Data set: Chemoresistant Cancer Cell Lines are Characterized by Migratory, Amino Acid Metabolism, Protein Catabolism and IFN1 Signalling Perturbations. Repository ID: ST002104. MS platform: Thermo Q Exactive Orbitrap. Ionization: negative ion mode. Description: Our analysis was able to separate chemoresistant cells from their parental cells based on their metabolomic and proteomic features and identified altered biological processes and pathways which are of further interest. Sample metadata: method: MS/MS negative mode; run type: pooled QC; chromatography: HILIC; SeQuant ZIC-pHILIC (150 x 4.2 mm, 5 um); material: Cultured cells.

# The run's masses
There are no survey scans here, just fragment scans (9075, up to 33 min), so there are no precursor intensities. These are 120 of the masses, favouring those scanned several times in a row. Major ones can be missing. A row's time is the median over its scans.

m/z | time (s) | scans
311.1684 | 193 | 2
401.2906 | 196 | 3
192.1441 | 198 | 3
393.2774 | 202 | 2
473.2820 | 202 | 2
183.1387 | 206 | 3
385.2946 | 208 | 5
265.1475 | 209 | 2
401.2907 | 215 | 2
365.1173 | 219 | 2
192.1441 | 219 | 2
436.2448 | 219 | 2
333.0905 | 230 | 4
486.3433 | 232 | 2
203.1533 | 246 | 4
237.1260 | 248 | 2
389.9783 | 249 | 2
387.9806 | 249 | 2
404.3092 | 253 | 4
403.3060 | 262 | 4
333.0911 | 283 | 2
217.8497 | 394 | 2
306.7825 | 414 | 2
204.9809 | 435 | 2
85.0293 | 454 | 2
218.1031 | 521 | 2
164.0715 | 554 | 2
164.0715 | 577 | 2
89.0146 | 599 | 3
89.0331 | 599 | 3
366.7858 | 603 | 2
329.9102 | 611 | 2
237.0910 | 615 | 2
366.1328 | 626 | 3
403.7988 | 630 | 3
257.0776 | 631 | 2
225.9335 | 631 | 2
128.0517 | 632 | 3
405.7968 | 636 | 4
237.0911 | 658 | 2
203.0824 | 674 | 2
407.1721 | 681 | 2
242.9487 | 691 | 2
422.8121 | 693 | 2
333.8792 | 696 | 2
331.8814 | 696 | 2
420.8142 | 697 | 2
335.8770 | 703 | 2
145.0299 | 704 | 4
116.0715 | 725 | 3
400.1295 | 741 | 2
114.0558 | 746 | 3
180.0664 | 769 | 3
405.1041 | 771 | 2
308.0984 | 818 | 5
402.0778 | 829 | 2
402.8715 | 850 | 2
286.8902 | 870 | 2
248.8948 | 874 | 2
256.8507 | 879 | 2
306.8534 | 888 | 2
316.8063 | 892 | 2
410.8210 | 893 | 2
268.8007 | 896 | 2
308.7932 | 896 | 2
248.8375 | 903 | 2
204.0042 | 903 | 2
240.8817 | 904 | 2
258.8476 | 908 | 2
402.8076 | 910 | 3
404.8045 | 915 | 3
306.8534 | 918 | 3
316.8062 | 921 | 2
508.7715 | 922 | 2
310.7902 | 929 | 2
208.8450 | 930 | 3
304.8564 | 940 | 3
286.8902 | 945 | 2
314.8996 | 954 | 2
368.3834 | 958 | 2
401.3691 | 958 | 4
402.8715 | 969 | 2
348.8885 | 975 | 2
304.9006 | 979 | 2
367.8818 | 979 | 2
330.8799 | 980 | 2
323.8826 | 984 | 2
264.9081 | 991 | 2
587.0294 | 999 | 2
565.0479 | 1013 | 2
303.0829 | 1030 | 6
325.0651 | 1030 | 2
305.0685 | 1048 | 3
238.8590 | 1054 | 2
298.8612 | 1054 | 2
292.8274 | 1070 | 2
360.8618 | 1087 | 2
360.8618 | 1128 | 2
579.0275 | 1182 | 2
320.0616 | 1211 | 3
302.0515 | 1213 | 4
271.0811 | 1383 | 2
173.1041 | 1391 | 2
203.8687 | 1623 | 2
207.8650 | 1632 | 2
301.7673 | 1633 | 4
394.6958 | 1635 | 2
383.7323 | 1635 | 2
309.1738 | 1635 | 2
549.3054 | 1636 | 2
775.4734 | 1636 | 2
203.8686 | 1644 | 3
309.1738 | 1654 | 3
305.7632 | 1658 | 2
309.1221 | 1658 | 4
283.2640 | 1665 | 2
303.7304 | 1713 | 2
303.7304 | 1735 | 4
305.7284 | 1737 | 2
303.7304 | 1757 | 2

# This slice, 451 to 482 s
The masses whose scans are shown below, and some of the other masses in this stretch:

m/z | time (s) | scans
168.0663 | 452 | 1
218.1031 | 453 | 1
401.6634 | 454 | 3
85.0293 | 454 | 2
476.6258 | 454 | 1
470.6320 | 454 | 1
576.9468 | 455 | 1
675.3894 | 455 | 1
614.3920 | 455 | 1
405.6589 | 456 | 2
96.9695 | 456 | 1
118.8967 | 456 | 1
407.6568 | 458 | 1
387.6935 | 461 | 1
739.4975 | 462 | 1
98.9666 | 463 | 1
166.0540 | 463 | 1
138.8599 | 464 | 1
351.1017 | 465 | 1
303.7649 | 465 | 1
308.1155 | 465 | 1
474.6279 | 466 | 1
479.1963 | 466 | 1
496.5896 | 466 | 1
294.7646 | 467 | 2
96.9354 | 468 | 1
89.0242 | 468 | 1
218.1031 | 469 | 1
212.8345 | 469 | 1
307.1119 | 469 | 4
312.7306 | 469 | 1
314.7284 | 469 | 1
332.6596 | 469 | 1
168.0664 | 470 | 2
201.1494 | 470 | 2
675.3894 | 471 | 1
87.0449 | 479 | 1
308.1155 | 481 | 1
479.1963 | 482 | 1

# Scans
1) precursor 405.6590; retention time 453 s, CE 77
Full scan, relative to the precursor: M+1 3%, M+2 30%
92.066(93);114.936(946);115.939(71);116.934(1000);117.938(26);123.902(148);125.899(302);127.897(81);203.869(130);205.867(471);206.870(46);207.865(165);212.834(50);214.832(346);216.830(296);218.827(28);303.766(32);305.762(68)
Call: Reads as inorganic or metal-containing ion. Estimated probability 0.80.

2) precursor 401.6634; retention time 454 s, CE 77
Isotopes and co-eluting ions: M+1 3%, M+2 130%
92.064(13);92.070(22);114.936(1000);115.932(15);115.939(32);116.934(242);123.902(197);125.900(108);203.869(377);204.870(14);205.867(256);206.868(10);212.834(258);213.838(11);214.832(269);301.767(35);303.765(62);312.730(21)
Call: Reads as inorganic or metal-containing ion. Estimated probability 0.80.

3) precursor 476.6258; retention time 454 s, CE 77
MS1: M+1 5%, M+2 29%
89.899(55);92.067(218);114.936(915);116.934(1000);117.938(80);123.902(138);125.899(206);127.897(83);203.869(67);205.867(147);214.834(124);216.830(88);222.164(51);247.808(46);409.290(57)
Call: Reads as inorganic or metal-containing ion. Estimated probability 0.80.

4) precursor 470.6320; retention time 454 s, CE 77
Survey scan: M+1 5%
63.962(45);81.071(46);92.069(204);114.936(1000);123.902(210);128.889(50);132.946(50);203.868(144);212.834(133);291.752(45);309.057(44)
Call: Reads as inorganic or metal-containing ion. Estimated probability 0.80.

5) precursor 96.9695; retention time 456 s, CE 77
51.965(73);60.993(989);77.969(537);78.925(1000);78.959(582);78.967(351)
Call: Precursor loses H2O to 78.959, HCl to 60.993.

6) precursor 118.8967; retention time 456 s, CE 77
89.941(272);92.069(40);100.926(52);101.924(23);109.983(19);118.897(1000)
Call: Reads as inorganic or metal-containing ion. Estimated probability 0.80.

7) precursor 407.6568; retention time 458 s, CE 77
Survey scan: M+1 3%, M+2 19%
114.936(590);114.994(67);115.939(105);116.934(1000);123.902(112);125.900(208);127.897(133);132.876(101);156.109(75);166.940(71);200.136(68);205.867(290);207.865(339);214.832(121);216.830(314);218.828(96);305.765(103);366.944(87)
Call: Reads as inorganic or metal-containing ion. Estimated probability 0.80.

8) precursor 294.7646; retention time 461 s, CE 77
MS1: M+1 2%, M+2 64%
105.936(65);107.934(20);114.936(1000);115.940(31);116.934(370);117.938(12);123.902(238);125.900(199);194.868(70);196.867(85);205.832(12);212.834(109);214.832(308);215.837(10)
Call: Reads as inorganic or metal-containing ion. Estimated probability 0.80.

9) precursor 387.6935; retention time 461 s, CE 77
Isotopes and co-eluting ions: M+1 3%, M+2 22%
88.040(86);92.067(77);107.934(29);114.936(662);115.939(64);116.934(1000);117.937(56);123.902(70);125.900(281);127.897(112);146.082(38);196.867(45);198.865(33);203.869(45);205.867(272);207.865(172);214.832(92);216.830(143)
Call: Reads as inorganic or metal-containing ion. Estimated probability 0.80.

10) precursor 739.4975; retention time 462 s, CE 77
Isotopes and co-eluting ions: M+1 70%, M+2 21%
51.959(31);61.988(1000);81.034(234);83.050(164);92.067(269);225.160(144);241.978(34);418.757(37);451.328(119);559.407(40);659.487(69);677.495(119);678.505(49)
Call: Not annotated.

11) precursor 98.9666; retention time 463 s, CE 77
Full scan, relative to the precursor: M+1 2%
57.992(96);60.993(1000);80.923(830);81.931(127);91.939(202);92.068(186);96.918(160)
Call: Reads as inorganic or metal-containing ion. Estimated probability 0.80.

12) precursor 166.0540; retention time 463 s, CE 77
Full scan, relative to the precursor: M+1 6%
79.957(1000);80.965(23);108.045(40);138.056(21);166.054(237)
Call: Likely formula C5H13NO3S ([M-H]-, ion C5H12NO3S-). Estimated probability 0.99. Class: Organic sulfonic acids and derivatives.

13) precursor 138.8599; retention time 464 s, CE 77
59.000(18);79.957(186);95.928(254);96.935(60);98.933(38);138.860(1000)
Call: Reads as inorganic or metal-containing ion. Estimated probability 0.80.

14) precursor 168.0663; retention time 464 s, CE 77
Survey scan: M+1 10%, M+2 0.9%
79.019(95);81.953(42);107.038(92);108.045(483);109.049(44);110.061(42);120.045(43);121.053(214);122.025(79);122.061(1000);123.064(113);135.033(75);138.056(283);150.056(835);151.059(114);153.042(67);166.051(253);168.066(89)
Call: [M-H]-, C8H11NO3, Cc1ncc(CO)c(CO)c1O, pyridoxine [level 2]. Compound class: Organoheterocyclic compounds > Pyridines and derivatives.
Peaks:
m/z 79.019 C5H3O-
m/z 108.045 C6H6NO-
m/z 110.061 C6H8NO-
m/z 120.045 C7H6NO-
m/z 121.053 C7H7NO-•
m/z 122.061 C7H8NO-
m/z 138.056 C7H8NO2-
m/z 150.056 C8H8NO2-
m/z 168.066 C8H10NO3- (precursor)

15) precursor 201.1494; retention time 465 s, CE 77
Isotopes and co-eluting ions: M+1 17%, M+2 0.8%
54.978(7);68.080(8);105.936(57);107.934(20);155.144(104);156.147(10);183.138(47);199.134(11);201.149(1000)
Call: Ion formula C11H21O3-; adduct and structure open. Estimated probability 1.00.
Peaks:
m/z 155.144 C10H19O-
m/z 183.138 C11H19O2-
m/z 201.149 C11H21O3- (precursor)

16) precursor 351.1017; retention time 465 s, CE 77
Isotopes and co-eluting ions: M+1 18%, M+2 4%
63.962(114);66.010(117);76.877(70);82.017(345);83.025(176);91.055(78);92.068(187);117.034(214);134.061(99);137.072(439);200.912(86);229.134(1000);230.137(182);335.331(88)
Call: Likely formula C16H20N2O5S ([M-H]-, ion C16H19N2O5S-). Estimated probability 0.81.
Peaks:
m/z 82.017 C3H2N2O-•
m/z 83.025 C3H3N2O-
m/z 91.055 C7H7-
m/z 117.034 C8H5O-
m/z 134.061 C8H8NO-
m/z 137.072 C7H9N2O-
m/z 229.134 C14H17N2O-
Structure candidates for C16H20N2O5S [M-H]-, most likely first:
Benzylpenicilloic acid, CC1(C)SC(C(NC(=O)Cc2ccccc2)C(=O)O)NC1C(=O)O: 0.43
CC1(C)C(C(=O)O)N2C(=O)C(NC(=O)Cc3ccccc3)C2[SH]1O: 0.08
CC(C)(S)C(NC=C(NC(=O)Cc1ccccc1)C(=O)O)C(=O)O: 0.05
something else: 0.44

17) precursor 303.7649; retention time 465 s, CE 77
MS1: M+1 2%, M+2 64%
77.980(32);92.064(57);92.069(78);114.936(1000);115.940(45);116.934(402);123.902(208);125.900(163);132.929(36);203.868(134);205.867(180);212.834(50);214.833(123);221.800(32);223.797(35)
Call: Reads as inorganic or metal-containing ion. Estimated probability 0.80.

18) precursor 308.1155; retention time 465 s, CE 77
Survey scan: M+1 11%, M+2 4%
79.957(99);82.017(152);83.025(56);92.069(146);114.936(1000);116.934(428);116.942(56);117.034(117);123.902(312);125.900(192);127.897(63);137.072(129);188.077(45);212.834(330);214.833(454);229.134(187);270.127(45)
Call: Unknown.

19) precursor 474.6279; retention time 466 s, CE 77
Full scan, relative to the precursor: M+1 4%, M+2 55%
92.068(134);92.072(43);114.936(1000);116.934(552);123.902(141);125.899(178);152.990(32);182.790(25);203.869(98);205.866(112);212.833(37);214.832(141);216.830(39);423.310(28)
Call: Reads as inorganic or metal-containing ion. Estimated probability 0.80.

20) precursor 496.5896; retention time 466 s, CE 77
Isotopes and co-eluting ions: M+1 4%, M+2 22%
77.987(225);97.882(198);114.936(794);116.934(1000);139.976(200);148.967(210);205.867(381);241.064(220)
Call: Reads as inorganic or metal-containing ion. Estimated probability 0.80.

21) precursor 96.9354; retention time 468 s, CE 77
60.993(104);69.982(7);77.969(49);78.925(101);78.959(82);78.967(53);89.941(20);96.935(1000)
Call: Reads as inorganic or metal-containing ion. Estimated probability 0.80. The spectrum may be mixed.

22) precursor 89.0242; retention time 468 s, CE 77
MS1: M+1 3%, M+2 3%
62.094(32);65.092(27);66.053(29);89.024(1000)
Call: Ion formula probably C3H5O3-.

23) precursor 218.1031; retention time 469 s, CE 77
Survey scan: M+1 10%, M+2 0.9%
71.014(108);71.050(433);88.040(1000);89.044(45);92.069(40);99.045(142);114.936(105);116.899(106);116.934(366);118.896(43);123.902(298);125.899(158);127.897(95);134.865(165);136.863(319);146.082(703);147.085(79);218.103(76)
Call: Likely formula C9H17NO5 ([M-H]-, ion C9H16NO5-). Estimated probability 1.00.
Peaks:
m/z 71.014 C3H3O2-
m/z 71.050 C4H7O-
m/z 88.040 C3H6NO2-
m/z 99.045 C5H7O2-
m/z 146.082 C6H12NO3-
m/z 218.103 C9H16NO5- (precursor)

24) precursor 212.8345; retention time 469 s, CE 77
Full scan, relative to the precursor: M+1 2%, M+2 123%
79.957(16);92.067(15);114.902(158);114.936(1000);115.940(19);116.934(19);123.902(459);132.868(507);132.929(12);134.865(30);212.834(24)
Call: Reads as inorganic or metal-containing ion. Estimated probability 0.80.

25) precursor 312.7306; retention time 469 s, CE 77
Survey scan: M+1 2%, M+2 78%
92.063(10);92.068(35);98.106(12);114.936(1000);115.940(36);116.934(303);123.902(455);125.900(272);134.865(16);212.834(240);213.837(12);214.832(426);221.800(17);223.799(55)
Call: Reads as inorganic or metal-containing ion. Estimated probability 0.80.

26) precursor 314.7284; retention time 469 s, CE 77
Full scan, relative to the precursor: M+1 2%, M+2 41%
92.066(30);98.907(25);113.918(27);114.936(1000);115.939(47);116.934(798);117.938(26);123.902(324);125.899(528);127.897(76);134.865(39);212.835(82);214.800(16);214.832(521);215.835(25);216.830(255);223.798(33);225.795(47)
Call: Reads as inorganic or metal-containing ion. Estimated probability 0.80.

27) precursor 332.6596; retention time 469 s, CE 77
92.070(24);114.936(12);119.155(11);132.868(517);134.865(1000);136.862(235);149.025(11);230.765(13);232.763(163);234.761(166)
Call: Reads as inorganic or metal-containing ion. Estimated probability 0.80.

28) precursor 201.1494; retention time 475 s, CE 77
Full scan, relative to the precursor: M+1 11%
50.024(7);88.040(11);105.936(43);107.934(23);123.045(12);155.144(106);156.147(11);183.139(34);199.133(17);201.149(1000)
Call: Ion formula C11H21O3-; adduct and structure open. Estimated probability 1.00.
Peaks:
m/z 155.144 C10H19O-
m/z 183.139 C11H19O2-
m/z 201.149 C11H21O3- (precursor)

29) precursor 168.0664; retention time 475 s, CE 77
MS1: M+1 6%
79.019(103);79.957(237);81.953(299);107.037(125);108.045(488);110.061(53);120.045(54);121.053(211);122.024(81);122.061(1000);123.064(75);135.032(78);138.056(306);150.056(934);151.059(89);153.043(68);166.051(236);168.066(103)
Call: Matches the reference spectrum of pyridoxine. Formula C8H11NO3, ion [M-H]-, structure Cc1ncc(CO)c(CO)c1O. Compound class: Organoheterocyclic compounds / Pyridines and derivatives.
Peaks:
m/z 79.019 C5H3O-
m/z 107.037 C6H5NO-•
m/z 108.045 C6H6NO-
m/z 110.061 C6H8NO-
m/z 120.045 C7H6NO-
m/z 121.053 C7H7NO-•
m/z 122.061 C7H8NO-
m/z 138.056 C7H8NO2-
m/z 150.056 C8H8NO2-
m/z 168.066 C8H10NO3- (precursor)

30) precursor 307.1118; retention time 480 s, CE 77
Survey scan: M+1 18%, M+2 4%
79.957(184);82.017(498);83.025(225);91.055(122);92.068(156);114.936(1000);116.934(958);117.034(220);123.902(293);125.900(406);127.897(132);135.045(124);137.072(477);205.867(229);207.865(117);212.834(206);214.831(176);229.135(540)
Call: Ion formula probably C15H19N2O3S-. This spectrum alone may not be enough to confirm it. Much of the strong signal is not assigned to this ion.

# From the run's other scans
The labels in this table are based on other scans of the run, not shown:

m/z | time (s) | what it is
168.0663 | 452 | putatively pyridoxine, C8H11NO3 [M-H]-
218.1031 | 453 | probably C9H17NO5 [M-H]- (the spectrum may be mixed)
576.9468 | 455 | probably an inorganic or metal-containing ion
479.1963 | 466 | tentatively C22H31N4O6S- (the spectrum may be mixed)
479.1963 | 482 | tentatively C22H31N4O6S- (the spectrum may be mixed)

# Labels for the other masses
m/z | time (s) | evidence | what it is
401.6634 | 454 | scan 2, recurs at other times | probably an inorganic or metal-containing ion (perhaps background, or a peak's tail)
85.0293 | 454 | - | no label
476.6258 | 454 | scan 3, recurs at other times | probably an inorganic or metal-containing ion (perhaps background, or a peak's tail)
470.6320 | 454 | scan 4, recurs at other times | probably an inorganic or metal-containing ion (perhaps background, or a peak's tail)
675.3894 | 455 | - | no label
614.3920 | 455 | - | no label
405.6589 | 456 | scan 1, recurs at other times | probably an inorganic or metal-containing ion (perhaps background, or a peak's tail)
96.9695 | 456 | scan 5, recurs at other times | no label (perhaps background, or a peak's tail)
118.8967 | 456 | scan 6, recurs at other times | probably an inorganic or metal-containing ion (perhaps background, or a peak's tail)
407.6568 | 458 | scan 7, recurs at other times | probably an inorganic or metal-containing ion (perhaps background, or a peak's tail)
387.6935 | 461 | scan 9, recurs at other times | probably an inorganic or metal-containing ion (perhaps background, or a peak's tail)
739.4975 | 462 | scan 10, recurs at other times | no label (perhaps background, or a peak's tail)
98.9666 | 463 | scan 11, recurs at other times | probably an inorganic or metal-containing ion (perhaps background, or a peak's tail)
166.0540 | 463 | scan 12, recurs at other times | probably C5H13NO3S [M-H]- (perhaps background, or a peak's tail)
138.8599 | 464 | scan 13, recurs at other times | probably an inorganic or metal-containing ion (perhaps background, or a peak's tail)
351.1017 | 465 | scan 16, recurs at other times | probably C16H20N2O5S [M-H]- (perhaps background, or a peak's tail)
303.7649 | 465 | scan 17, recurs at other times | probably an inorganic or metal-containing ion (perhaps background, or a peak's tail)
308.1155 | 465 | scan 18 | no label
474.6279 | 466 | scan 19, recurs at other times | probably an inorganic or metal-containing ion (perhaps background, or a peak's tail)
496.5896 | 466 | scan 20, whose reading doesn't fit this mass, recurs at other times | no label (perhaps background, or a peak's tail)
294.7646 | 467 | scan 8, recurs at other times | probably an inorganic or metal-containing ion (perhaps background, or a peak's tail)
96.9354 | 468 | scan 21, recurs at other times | probably an inorganic or metal-containing ion (perhaps background, or a peak's tail)
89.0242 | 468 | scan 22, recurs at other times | tentatively C3H5O3- (perhaps background, or a peak's tail)
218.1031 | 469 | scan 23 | probably C9H17NO5 [M-H]-
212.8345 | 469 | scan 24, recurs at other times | probably an inorganic or metal-containing ion (perhaps background, or a peak's tail)
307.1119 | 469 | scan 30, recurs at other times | tentatively C15H19N2O3S- (the spectrum may be mixed) (perhaps background, or a peak's tail)
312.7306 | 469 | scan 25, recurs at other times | probably an inorganic or metal-containing ion (perhaps background, or a peak's tail)
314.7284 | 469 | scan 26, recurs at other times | probably an inorganic or metal-containing ion (perhaps background, or a peak's tail)
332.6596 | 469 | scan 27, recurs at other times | probably an inorganic or metal-containing ion (perhaps background, or a peak's tail)
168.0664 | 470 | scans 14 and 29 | putatively pyridoxine, C8H11NO3 [M-H]-
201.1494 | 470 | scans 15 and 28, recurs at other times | C11H21O3- (perhaps background, or a peak's tail)
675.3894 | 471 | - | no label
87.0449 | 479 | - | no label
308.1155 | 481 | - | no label